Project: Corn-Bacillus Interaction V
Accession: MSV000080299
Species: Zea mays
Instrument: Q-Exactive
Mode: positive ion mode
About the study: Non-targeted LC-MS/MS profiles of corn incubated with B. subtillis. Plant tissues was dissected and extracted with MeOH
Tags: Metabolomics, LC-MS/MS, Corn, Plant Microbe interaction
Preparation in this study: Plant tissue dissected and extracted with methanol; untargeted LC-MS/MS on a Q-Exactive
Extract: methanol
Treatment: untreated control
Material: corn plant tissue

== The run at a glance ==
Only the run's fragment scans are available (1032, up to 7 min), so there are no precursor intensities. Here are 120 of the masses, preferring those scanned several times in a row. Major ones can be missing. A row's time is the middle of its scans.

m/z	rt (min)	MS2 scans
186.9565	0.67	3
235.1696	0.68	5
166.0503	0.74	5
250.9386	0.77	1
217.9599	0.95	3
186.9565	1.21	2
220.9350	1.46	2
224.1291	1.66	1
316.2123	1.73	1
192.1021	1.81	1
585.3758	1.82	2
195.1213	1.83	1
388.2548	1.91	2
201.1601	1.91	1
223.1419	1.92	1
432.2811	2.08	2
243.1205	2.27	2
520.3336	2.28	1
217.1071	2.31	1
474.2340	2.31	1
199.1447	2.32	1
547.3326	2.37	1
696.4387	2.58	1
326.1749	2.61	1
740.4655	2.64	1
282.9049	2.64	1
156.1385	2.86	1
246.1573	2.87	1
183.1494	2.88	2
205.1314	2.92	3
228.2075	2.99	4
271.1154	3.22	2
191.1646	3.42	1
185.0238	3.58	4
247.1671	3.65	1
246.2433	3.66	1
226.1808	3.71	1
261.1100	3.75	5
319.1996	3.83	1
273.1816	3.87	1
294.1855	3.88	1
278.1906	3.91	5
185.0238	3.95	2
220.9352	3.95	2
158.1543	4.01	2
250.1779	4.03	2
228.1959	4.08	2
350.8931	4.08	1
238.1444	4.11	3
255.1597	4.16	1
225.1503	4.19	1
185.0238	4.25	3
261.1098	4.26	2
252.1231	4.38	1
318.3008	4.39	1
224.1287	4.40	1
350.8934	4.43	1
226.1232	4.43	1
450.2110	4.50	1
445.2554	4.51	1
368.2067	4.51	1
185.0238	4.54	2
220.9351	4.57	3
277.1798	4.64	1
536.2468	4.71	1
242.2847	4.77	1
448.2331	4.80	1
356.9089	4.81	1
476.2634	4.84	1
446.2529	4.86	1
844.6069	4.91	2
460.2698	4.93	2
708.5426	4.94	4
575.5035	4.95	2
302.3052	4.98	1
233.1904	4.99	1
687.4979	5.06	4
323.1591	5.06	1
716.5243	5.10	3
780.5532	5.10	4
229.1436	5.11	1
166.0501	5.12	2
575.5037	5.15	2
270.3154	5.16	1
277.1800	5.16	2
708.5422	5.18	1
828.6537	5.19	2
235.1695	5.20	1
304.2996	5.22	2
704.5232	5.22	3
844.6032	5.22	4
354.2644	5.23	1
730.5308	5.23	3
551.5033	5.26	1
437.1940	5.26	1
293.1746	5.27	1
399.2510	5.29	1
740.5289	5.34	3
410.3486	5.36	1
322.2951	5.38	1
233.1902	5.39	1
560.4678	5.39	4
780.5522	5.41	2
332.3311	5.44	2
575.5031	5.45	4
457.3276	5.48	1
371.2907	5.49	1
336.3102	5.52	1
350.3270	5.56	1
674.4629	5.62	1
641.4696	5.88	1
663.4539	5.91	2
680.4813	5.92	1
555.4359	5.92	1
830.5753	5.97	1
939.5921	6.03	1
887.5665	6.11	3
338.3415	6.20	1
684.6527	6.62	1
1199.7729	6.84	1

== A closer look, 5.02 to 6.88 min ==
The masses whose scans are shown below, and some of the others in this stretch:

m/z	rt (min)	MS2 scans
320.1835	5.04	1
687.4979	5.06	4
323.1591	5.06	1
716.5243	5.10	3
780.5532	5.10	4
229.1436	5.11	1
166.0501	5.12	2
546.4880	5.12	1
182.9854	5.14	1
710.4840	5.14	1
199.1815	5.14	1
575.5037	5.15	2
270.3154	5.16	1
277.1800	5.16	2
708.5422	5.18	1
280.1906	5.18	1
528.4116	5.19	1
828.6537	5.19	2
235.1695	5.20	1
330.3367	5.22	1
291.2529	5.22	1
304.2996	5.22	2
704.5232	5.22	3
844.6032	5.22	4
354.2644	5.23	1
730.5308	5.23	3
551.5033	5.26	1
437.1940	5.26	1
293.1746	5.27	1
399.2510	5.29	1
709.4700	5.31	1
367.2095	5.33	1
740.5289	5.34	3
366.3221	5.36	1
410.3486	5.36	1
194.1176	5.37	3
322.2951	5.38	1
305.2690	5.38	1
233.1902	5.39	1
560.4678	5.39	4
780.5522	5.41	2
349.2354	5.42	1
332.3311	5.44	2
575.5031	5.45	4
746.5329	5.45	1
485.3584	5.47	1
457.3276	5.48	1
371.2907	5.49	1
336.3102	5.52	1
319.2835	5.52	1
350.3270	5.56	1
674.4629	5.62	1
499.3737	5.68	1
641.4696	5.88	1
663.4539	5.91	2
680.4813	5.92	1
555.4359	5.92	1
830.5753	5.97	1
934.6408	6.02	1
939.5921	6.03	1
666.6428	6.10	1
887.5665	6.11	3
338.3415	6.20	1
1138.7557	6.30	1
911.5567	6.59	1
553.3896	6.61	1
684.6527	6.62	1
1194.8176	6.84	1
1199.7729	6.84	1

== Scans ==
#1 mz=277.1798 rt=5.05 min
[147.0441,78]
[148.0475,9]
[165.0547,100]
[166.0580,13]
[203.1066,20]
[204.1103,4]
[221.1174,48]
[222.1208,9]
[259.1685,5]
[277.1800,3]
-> The ion is C17H25O3+.
Peak assignments: 277.1800 C17H25O3+ (precursor) | 259.1685 C17H23O2+ loss of H2O | 221.1174 C13H17O3+ loss of C4H8 | 203.1066 C13H15O2+ loss of C4H10O | 165.0547 C9H9O3+ | 147.0441 C9H7O2+

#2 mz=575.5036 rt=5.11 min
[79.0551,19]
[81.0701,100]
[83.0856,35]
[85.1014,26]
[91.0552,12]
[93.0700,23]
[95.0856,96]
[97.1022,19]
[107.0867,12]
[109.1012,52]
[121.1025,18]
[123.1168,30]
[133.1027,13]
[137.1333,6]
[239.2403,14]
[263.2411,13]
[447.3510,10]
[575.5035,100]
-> Tentative composition C37H67O4+. This scan alone may not settle the call.
Peak assignments: 575.5035 C37H67O4+ (precursor) | 137.1333 C10H17+ | 123.1168 C9H15+ | 109.1012 C8H13+ | 97.1022 C7H13+ | 95.0856 C7H11+ | 93.0700 C7H9+ | 91.0552 C7H7+ | 85.1014 C6H13+ | 83.0856 C6H11+ | 81.0701 C6H9+ | 79.0551 C6H7+

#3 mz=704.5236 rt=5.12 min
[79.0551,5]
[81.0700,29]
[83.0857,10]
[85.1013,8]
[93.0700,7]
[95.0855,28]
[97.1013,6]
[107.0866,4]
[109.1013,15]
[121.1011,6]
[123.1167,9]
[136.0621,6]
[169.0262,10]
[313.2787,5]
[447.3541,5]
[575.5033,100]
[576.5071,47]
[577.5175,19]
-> C38H75NO8P+; most likely C38H71O8P as [M+NH4]+. No structure assigned.
Peak assignments: 577.5175 C37H69O4+ | 575.5033 C37H67O4+ | 169.0262 C4H10O5P+ | 123.1167 C9H15+ | 121.1011 C9H13+ | 109.1013 C8H13+ | 97.1013 C7H13+ | 95.0855 C7H11+ | 93.0700 C7H9+ | 85.1013 C6H13+ | 83.0857 C6H11+ | 81.0700 C6H9+ | 79.0551 C6H7+

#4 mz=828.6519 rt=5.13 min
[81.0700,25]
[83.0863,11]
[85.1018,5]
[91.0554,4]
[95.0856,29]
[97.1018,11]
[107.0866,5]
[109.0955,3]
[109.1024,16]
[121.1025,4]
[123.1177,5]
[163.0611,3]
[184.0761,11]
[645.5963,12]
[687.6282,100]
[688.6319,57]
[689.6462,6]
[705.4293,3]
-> Tentative composition C47H91NO8P+. This scan alone may not settle the call.
Peak assignments: 689.6462 C45H85O4+ | 687.6282 C45H83O4+ | 184.0761 C12H10NO+ | 123.1177 C9H15+ | 107.0866 C8H11+ | 97.1018 C7H13+ | 95.0856 C7H11+ | 85.1018 C6H13+ | 83.0863 C6H11+ | 81.0700 C6H9+

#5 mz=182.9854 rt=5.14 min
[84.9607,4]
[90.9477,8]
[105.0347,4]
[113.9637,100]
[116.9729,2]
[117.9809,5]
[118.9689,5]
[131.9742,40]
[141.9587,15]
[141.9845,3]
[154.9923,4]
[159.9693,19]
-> Likely inorganic or metal-containing ion.

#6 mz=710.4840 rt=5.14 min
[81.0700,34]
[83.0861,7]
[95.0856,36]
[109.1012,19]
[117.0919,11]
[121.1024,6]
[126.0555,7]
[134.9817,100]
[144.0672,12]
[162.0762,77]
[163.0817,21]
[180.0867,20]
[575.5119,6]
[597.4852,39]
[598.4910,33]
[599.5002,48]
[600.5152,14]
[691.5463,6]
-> Tentatively CCCCCC=CCC=CCCCCCCCCCCCC(=O)OC(COC(=O)CCCCCCCCCCC)COP(=O)(O)OC or a related isomer (C38H71O8P, [M+Na]+). The selected precursor is its M+1 isotope peak.

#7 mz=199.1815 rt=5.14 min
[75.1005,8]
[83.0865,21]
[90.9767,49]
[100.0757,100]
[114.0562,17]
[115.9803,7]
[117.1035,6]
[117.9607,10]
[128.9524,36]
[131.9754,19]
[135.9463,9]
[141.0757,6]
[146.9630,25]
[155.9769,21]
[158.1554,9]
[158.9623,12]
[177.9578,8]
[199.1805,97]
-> Tentative composition C11H23N2O+. This spectrum alone may not be enough to confirm it.

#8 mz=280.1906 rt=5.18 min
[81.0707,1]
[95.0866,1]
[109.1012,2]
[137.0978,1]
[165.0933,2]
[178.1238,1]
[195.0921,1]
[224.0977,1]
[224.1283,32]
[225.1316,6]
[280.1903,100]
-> C16H26NO3+; most likely C16H25NO3 as [M+H]+. No structure assigned.
Peak assignments: 280.1903 C16H26NO3+ (precursor) | 224.1283 C12H18NO3+ loss of C4H8 | 109.1012 C8H13+

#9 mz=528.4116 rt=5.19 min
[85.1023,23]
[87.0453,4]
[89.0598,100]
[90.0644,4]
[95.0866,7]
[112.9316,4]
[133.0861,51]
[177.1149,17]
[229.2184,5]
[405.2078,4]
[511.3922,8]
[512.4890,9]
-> Tentative composition C26H58NO9+. This spectrum alone may not be enough to confirm it.
Candidates for C26H54O9 [M+NH4]+, with the chance of each: CCCCCCCCCCOCCOCCOCCOCCOCCOCCOCCOCCO: 36% | something else: 64%
Peak assignments: 177.1149 C11H15NO+• | 133.0861 C6H13O3+ | 89.0598 C4H9O2+

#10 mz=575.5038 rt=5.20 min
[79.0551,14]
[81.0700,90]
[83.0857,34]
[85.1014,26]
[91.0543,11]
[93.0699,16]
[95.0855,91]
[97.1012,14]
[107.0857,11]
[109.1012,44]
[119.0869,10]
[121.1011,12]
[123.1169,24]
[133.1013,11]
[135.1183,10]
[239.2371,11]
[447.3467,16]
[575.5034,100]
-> Tentative composition C37H67O4+. This spectrum alone may not be enough to confirm it.
Peak assignments: 575.5034 C37H67O4+ (precursor) | 447.3467 C28H47O4+ | 239.2371 C16H31O+ | 133.1013 C10H13+ | 123.1169 C9H15+ | 121.1011 C9H13+ | 109.1012 C8H13+ | 107.0857 C8H11+ | 97.1012 C7H13+ | 95.0855 C7H11+ | 93.0699 C7H9+ | 91.0543 C7H7+ | 85.1014 C6H13+ | 83.0857 C6H11+ | 81.0700 C6H9+ | 79.0551 C6H7+

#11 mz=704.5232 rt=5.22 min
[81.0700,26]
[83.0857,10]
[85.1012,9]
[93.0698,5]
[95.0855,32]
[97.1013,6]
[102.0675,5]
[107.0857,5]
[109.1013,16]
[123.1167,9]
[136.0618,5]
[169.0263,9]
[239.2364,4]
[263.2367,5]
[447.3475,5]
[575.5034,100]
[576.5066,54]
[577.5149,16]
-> C38H75NO8P+; most likely C38H71O8P as [M+NH4]+. No structure assigned.
Peak assignments: 575.5034 C37H67O4+ | 263.2367 C18H31O+ | 239.2364 C16H31O+ | 169.0263 C4H10O5P+ | 123.1167 C9H15+ | 109.1013 C8H13+ | 107.0857 C8H11+ | 97.1013 C7H13+ | 95.0855 C7H11+ | 93.0698 C7H9+ | 85.1012 C6H13+ | 83.0857 C6H11+ | 81.0700 C6H9+

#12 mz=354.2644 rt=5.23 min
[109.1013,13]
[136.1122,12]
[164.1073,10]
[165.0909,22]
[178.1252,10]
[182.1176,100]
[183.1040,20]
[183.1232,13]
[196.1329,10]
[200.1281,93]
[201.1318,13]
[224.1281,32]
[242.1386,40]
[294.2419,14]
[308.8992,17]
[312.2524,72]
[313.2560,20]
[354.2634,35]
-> The ion is C20H36NO4+.
Peak assignments: 354.2634 C20H36NO4+ (precursor) | 312.2524 C18H34NO3+ loss of C2H2O | 294.2419 C18H32NO2+ loss of C2H4O2 | 242.1386 C12H20NO4+ | 224.1281 C12H18NO3+ | 200.1281 C10H18NO3+ | 196.1329 C11H18NO2+ | 183.1040 C13H13N+• | 182.1176 C10H16NO2+ | 165.0909 C10H13O2+ | 164.1073 C10H14NO+ | 136.1122 C9H14N+ | 109.1013 C8H13+

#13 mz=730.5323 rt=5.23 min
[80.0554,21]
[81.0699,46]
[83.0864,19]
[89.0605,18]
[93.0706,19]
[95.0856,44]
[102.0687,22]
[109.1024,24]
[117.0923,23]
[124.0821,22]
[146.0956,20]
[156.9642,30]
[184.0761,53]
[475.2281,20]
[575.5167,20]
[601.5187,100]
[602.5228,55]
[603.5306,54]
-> Unknown.

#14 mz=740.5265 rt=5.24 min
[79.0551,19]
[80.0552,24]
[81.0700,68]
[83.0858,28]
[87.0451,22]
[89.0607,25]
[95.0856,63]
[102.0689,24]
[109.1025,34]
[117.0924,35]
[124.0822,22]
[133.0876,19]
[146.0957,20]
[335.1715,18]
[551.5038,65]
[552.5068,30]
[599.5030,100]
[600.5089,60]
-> Level 3: PE 36:4 | C41H74NO8P | [M+H]+. Sum composition; the individual chains are not resolved.
Peak assignments: 600.5089 C35H71NO4P+ | 599.5030 C39H67O4+ | 551.5038 C35H67O4+ | 146.0957 C10H12N+ | 95.0856 C7H11+ | 87.0451 C4H7O2+ | 83.0858 C6H11+ | 81.0700 C6H9+ | 79.0551 C6H7+

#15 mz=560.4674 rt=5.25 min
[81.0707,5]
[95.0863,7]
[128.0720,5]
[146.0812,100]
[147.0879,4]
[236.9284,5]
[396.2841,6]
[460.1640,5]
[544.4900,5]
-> Tentative formulas, best first: C35H62NO4+, score 0.66. Assuming C35H62NO4+: assigned ions: 146.0812 C6H12NO3+, 95.0863 C7H11+, 81.0707 C6H9+.

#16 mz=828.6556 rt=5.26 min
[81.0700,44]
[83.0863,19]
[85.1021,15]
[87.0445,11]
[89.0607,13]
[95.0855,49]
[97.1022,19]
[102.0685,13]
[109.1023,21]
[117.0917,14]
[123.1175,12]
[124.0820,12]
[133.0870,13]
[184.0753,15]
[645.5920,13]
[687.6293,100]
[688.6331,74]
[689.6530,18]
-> Not annotated.

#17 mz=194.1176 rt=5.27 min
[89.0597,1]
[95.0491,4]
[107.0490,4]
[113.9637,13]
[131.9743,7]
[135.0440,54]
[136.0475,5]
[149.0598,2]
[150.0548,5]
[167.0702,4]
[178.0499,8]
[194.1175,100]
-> Tentative composition C11H16NO2+.
Peak assignments: 194.1175 C11H16NO2+ (precursor) | 150.0548 C8H8NO2+ loss of C3H8 | 135.0440 C8H7O2+ loss of C3H9N | 107.0490 C7H7O+ loss of C4H9NO | 95.0491 C6H7O+ loss of C5H9NO

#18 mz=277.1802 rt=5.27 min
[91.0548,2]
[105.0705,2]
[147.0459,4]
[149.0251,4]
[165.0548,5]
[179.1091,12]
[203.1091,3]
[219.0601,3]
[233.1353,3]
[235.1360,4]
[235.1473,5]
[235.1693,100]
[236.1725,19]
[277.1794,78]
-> The ion is C17H25O3+. This scan alone may not settle the call.
Candidates for C17H24O3 [M+H]+, with the chance of each: (3,6-ditert-butyl-2-formylphenyl) acetate, CC(=O)Oc1c(C(C)(C)C)ccc(C(C)(C)C)c1C=O: 8% | (2,6-ditert-butyl-4-formylphenyl) acetate, CC(=O)Oc1c(C(C)(C)C)cc(C=O)cc1C(C)(C)C: 3% | CC(=O)OC=C1C=C(C(C)(C)C)C(=O)C(C(C)(C)C)=C1: 3% | something else: 86%
Peak assignments: 277.1794 C17H25O3+ (precursor) | 235.1693 C15H23O2+ loss of C2H2O | 165.0548 C9H9O3+

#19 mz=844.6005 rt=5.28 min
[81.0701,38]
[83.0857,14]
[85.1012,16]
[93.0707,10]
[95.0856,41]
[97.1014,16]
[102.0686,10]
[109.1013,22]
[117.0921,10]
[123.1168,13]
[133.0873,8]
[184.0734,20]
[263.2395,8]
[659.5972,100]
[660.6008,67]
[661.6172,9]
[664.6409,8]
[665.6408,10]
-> C46H87NO10P+; most likely C46H86NO10P as [M+H]+. No structure assigned.
Peak assignments: 665.6408 C43H85O4+ | 661.6172 C43H81O4+ | 659.5972 C43H79O4+ | 184.0734 C5H15NO4P+ | 123.1168 C9H15+ | 109.1013 C8H13+ | 97.1014 C7H13+ | 95.0856 C7H11+ | 93.0707 C7H9+ | 85.1012 C6H13+ | 83.0857 C6H11+ | 81.0701 C6H9+

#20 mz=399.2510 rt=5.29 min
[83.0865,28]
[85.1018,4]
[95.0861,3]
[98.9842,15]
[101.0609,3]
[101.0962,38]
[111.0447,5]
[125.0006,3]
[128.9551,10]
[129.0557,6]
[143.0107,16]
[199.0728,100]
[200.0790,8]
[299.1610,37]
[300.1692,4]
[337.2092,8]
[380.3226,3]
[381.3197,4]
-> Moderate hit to Tri(butoxyethyl)phosphate, CCCCOCCOP(=O)(OCCOCCCC)OCCOCCCC; C18H39O7P as [M+H]+. The formula is firmer than the structure.
Peak assignments: 299.1610 C12H28O6P+ | 199.0728 C6H16O5P+ | 143.0107 C2H8O5P+ | 125.0006 C2H6O4P+ | 101.0962 C6H13O+ | 98.9842 H4O4P+ | 83.0865 C6H11+

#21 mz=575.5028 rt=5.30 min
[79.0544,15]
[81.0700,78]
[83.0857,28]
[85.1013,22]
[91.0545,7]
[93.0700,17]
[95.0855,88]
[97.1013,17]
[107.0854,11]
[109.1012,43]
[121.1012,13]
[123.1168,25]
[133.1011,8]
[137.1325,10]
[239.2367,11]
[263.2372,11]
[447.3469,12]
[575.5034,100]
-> Tentative composition C37H67O4+. This spectrum alone may not be enough to confirm it.
Peak assignments: 575.5034 C37H67O4+ (precursor) | 447.3469 C28H47O4+ | 263.2372 C18H31O+ | 239.2367 C16H31O+ | 137.1325 C10H17+ | 133.1011 C10H13+ | 123.1168 C9H15+ | 121.1012 C9H13+ | 109.1012 C8H13+ | 107.0854 C8H11+ | 97.1013 C7H13+ | 95.0855 C7H11+ | 93.0700 C7H9+ | 91.0545 C7H7+ | 85.1013 C6H13+ | 83.0857 C6H11+ | 81.0700 C6H9+ | 79.0544 C6H7+

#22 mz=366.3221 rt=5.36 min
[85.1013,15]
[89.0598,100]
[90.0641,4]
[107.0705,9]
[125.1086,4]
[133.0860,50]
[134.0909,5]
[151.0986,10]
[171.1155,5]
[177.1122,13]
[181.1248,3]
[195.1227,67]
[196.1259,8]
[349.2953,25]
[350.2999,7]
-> C19H44NO5+; most likely C19H40O5 as [M+NH4]+. No structure assigned.
Candidates for C19H40O5 [M+NH4]+, with the chance of each: 2-[2-[2-(2-undecoxyethoxy)ethoxy]ethoxy]ethanol, CCCCCCCCCCCOCCOCCOCCOCCO: 49% | something else: 51%
Peak assignments: 349.2953 C19H41O5+ loss of NH3 | 195.1227 C8H19O5+ | 107.0705 C4H11O3+ | 85.1013 C6H13+

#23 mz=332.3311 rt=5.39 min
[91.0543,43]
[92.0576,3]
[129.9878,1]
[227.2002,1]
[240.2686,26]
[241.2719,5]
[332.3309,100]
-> Benzyl-dimethyl-tetradecylammonium, CCCCCCCCCCCCCC[N+](C)(C)Cc1ccccc1 or a close isomer (C23H42N, [M]+).
Peak assignments: 332.3309 C23H42N+ (precursor) | 240.2686 C16H34N+ loss of C7H8 | 91.0543 C7H7+

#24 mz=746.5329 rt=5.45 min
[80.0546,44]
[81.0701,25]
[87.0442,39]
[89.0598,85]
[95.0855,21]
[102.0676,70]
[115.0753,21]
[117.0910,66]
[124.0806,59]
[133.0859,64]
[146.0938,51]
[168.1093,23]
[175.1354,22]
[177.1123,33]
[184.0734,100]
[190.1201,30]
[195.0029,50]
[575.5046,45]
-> Tentative composition C40H77NO9P+.
Peak assignments: 575.5046 C37H67O4+ | 184.0734 C5H15NO4P+ | 175.1354 C12H17N+• | 117.0910 C6H13O2+ | 115.0753 C6H11O2+ | 95.0855 C7H11+ | 87.0442 C4H7O2+ | 81.0701 C6H9+

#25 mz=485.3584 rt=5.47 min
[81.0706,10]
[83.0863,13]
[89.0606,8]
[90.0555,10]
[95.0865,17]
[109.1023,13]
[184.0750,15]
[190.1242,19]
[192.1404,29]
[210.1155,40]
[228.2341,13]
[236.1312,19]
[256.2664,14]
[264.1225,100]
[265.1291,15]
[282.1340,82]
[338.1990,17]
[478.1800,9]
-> Not annotated.

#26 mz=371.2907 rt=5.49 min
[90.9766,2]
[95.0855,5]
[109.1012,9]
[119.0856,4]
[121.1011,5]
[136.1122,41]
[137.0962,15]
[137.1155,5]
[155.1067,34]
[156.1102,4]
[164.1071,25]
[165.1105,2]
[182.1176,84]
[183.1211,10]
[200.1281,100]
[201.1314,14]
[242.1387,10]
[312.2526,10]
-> C20H39N2O4+; most likely C20H35NO4 as [M+NH4]+. No structure assigned.
Peak assignments: 312.2526 C18H34NO3+ loss of C2H5NO | 242.1387 C12H20NO4+ | 200.1281 C10H18NO3+ | 182.1176 C10H16NO2+ | 164.1071 C10H14NO+ | 155.1067 C9H15O2+ | 137.0962 C9H13O+ | 136.1122 C9H14N+ | 121.1011 C9H13+ | 119.0856 C9H11+ | 109.1012 C8H13+ | 95.0855 C7H11+

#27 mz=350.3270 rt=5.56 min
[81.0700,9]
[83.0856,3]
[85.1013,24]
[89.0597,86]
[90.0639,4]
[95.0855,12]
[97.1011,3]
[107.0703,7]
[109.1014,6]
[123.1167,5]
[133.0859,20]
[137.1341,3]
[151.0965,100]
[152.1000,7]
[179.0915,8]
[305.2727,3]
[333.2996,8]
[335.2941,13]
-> C19H44NO4+; most likely C19H40O4 as [M+NH4]+. No structure assigned.
Candidates for C19H40O4 [M+NH4]+, with the chance of each: 2-[2-(2-tridecoxyethoxy)ethoxy]ethanol, CCCCCCCCCCCCCOCCOCCOCCO: 50% | 2-[2-(2-tridecan-2-yloxyethoxy)ethoxy]ethanol, CCCCCCCCCCCC(C)OCCOCCOCCO: 9% | something else: 41%
Peak assignments: 333.2996 C19H41O4+ loss of NH3 | 151.0965 C6H15O4+ | 123.1167 C9H15+ | 109.1014 C8H13+ | 107.0703 C4H11O3+ | 95.0855 C7H11+ | 85.1013 C6H13+ | 81.0700 C6H9+

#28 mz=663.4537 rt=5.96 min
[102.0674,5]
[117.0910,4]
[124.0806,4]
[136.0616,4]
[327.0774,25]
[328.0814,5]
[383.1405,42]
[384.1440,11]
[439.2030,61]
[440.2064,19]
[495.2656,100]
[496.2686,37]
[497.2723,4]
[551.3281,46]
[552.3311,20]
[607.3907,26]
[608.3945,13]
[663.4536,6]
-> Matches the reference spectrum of Tris(2,4-di-tert-butylphenyl)phosphate. Formula C42H63O4P, ion [M+H]+, structure CC(C)(C)c1ccc(OP(=O)(Oc2ccc(C(C)(C)C)cc2C(C)(C)C)Oc2ccc(C(C)(C)C)cc2C(C)(C)C)c(C(C)(C)C)c1.
Peak assignments: 663.4536 C42H64O4P+ (precursor) | 607.3907 C38H56O4P+ loss of C4H8 | 551.3281 C34H48O4P+ | 495.2656 C30H40O4P+ | 439.2030 C26H32O4P+ | 383.1405 C22H24O4P+ | 327.0774 C18H16O4P+

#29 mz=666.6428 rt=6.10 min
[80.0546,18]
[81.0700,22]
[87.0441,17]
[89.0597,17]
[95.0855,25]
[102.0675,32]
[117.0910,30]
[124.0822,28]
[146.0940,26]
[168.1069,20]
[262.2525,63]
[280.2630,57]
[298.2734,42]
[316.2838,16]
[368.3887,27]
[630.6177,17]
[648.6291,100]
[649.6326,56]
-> C42H84NO4+; most likely C42H83NO4 as [M+H]+. No structure assigned. This scan alone may not settle the call.
Peak assignments: 648.6291 C42H82NO3+ loss of H2O | 630.6177 C42H80NO2+ loss of 2 H2O | 368.3887 C24H50NO+ | 316.2838 C18H38NO3+ | 298.2734 C18H36NO2+ | 280.2630 C18H34NO+ | 262.2525 C18H32N+ | 117.0910 C6H13O2+ | 95.0855 C7H11+ | 87.0441 C4H7O2+ | 81.0700 C6H9+

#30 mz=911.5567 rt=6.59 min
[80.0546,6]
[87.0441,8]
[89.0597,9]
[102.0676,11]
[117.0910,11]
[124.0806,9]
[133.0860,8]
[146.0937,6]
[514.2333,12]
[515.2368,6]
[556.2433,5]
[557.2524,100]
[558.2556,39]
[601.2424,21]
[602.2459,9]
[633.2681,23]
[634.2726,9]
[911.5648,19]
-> Not annotated.

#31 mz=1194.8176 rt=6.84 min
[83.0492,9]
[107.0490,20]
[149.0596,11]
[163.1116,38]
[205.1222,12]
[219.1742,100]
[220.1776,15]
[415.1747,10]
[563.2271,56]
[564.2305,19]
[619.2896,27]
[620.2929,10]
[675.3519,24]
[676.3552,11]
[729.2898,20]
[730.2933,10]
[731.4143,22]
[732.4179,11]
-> [M+NH4]+ of C73H108O12, probably Antioxidant 1010, CC(C)(C)c1cc(CCC(=O)OCC(COC(=O)CCc2cc(C(C)(C)C)c(O)c(C(C)(C)C)c2)(COC(=O)CCc2cc(C(C)(C)C)c(O)c(C(C)(C)C)c2)COC(=O)CCc2cc(C(C)(C)C)c(O)c(C(C)(C)C)c2)cc(C(C)(C)C)c1O.
Candidates for C73H108O12 [M+NH4]+, with the chance of each: Antioxidant 1010, CC(C)(C)c1cc(CCC(=O)OCC(COC(=O)CCc2cc(C(C)(C)C)c(O)c(C(C)(C)C)c2)(COC(=O)CCc2cc(C(C)(C)C)c(O)c(C(C)(C)C)c2)COC(=O)CCc2cc(C(C)(C)C)c(O)c(C(C)(C)C)c2)cc(C(C)(C)C)c1O: 84% | something else: 16%
Peak assignments: 731.4143 C44H59O9+ | 729.2898 C41H45O12+ | 675.3519 C40H51O9+ | 415.1747 C23H27O7+ | 219.1742 C15H23O+ | 205.1222 C13H17O2+ | 163.1116 C11H15O+ | 149.0596 C9H9O2+ | 107.0490 C7H7O+ hydroxybenzyl | 83.0492 C5H7O+

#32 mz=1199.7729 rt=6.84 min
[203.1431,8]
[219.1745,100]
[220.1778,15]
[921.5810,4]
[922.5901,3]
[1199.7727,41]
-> Appears at about the same time as scan 31, and the two masses fit one molecule, C73H108O12, as [M+NH4]+ there and [M+Na]+ here. Best structure, with high confidence: Antioxidant 1010, CC(C)(C)c1cc(CCC(=O)OCC(COC(=O)CCc2cc(C(C)(C)C)c(O)c(C(C)(C)C)c2)(COC(=O)CCc2cc(C(C)(C)C)c(O)c(C(C)(C)C)c2)COC(=O)CCc2cc(C(C)(C)C)c(O)c(C(C)(C)C)c2)cc(C(C)(C)C)c1O (C73H108O12, [M+Na]+).
Candidates for C73H108O12 [M+Na]+, with the chance of each: Antioxidant 1010, CC(C)(C)c1cc(CCC(=O)OCC(COC(=O)CCc2cc(C(C)(C)C)c(O)c(C(C)(C)C)c2)(COC(=O)CCc2cc(C(C)(C)C)c(O)c(C(C)(C)C)c2)COC(=O)CCc2cc(C(C)(C)C)c(O)c(C(C)(C)C)c2)cc(C(C)(C)C)c1O: 96% | something else: 4%
Peak assignments: 1199.7727 C73H108NaO12+ (precursor) | 219.1745 C15H23O+ | 203.1431 C14H19O+

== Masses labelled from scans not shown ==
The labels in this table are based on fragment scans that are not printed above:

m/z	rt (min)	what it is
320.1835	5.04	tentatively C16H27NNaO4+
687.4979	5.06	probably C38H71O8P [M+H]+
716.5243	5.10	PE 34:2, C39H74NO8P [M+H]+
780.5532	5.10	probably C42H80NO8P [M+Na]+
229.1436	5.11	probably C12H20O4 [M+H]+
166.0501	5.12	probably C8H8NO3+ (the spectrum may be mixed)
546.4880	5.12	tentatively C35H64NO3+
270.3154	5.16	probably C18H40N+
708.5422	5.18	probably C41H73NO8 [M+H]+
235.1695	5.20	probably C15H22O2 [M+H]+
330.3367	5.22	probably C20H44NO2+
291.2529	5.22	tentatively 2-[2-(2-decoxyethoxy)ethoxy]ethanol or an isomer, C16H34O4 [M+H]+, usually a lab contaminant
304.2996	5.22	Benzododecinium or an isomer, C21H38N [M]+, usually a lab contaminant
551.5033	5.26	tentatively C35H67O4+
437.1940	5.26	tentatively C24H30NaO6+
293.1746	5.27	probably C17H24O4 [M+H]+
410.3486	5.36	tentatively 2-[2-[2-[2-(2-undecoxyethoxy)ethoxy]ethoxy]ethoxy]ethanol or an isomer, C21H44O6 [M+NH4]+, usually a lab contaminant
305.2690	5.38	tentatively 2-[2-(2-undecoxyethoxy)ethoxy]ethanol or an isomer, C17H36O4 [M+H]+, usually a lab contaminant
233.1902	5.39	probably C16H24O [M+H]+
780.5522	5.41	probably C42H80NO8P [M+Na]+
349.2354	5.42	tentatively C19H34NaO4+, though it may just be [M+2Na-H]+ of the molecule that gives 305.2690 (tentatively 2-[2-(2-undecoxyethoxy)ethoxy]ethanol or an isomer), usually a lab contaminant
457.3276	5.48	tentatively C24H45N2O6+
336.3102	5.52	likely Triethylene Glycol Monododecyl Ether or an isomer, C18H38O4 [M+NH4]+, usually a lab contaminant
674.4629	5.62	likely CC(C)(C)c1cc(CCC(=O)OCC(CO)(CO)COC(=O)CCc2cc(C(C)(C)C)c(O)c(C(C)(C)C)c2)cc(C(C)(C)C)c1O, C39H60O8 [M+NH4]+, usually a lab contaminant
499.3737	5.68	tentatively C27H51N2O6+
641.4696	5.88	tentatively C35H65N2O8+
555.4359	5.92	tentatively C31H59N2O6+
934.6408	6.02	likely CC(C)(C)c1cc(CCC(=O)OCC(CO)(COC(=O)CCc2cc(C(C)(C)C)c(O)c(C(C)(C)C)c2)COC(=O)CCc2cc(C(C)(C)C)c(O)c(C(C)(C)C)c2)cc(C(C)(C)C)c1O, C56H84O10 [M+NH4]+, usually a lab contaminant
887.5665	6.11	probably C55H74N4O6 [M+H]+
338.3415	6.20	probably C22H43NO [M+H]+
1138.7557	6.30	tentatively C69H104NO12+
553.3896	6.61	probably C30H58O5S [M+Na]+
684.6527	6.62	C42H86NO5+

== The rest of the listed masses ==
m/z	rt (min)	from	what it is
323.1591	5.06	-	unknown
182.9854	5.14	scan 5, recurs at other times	probably an inorganic or metal-containing ion (perhaps background, or a peak's tail)
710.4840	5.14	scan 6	perhaps an isotope peak of C38H71NaO8P+
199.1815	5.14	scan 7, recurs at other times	tentatively C11H23N2O+ (perhaps background, or a peak's tail)
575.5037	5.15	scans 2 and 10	tentatively C37H67O4+
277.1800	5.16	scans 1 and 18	C17H25O3+
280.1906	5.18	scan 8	probably C16H25NO3 [M+H]+
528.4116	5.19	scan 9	tentatively C26H58NO9+
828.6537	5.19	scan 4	tentatively C47H91NO8P+
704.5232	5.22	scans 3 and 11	probably C38H71O8P [M+NH4]+
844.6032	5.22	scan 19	probably C46H86NO10P [M+H]+
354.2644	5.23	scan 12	C20H36NO4+
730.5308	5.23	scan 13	unknown
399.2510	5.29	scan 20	tentatively Tri(butoxyethyl)phosphate or an isomer, C18H39O7P [M+H]+, usually a lab contaminant
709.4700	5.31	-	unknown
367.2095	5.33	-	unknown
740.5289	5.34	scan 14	PE 36:4, C41H74NO8P [M+H]+
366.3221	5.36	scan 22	probably C19H40O5 [M+NH4]+
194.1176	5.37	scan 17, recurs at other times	tentatively C11H16NO2+ (perhaps background, or a peak's tail)
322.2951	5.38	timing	probably [M+NH4]+ of the molecule that gives 305.2690 (tentatively 2-[2-(2-undecoxyethoxy)ethoxy]ethanol or an isomer), usually a lab contaminant
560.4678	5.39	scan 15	unknown
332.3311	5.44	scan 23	Benzyl-dimethyl-tetradecylammonium or an isomer, C23H42N [M]+, usually a lab contaminant
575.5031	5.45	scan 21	tentatively C37H67O4+
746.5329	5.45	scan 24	tentatively C40H77NO9P+
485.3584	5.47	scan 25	unknown
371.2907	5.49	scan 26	probably C20H35NO4 [M+NH4]+
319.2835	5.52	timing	probably [M+H]+ of the molecule that gives 336.3102 (likely Triethylene Glycol Monododecyl Ether or an isomer), usually a lab contaminant
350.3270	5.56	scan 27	probably C19H40O4 [M+NH4]+
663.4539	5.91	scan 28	putatively Tris(2,4-di-tert-butylphenyl)phosphate, C42H63O4P [M+H]+, usually a lab contaminant
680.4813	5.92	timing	probably [M+NH4]+ of the molecule that gives 663.4539 (putatively Tris(2,4-di-tert-butylphenyl)phosphate), usually a lab contaminant
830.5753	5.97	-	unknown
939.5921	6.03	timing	probably [M+Na]+ of the molecule that gives 934.6408 (C56H84O10), usually a lab contaminant
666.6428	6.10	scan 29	probably C42H83NO4 [M+H]+
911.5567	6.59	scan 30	unknown
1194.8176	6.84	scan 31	likely Antioxidant 1010, C73H108O12 [M+NH4]+, usually a lab contaminant
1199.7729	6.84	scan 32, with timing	probably [M+Na]+ of the molecule that gives 1194.8176 (likely Antioxidant 1010), usually a lab contaminant

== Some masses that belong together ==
- At 5.38 min, 2 masses probably come from one molecule, tentatively 2-[2-(2-undecoxyethoxy)ethoxy]ethanol or an isomer (C17H36O4), usually a lab contaminant: 305.2690 [M+H]+ and 322.2951 [M+NH4]+.
- At 5.52 min, 2 masses probably come from one molecule, likely Triethylene Glycol Monododecyl Ether or an isomer (C18H38O4), usually a lab contaminant: 336.3102 [M+NH4]+ and 319.2835 [M+H]+.
- At 5.91 min, 2 masses probably come from one molecule, putatively Tris(2,4-di-tert-butylphenyl)phosphate (C42H63O4P), usually a lab contaminant: 663.4539 [M+H]+ and 680.4813 [M+NH4]+.
- At 6.02 min, 2 masses probably come from one molecule, likely CC(C)(C)c1cc(CCC(=O)OCC(CO)(COC(=O)CCc2cc(C(C)(C)C)c(O)c(C(C)(C)C)c2)COC(=O)CCc2cc(C(C)(C)C)c(O)c(C(C)(C)C)c2)cc(C(C)(C)C)c1O (C56H84O10), usually a lab contaminant: 934.6408 [M+NH4]+ and 939.5921 [M+Na]+.
- At 6.84 min, 2 masses probably come from one molecule, likely Antioxidant 1010 (C73H108O12), usually a lab contaminant: 1194.8176 [M+NH4]+ and 1199.7729 [M+Na]+.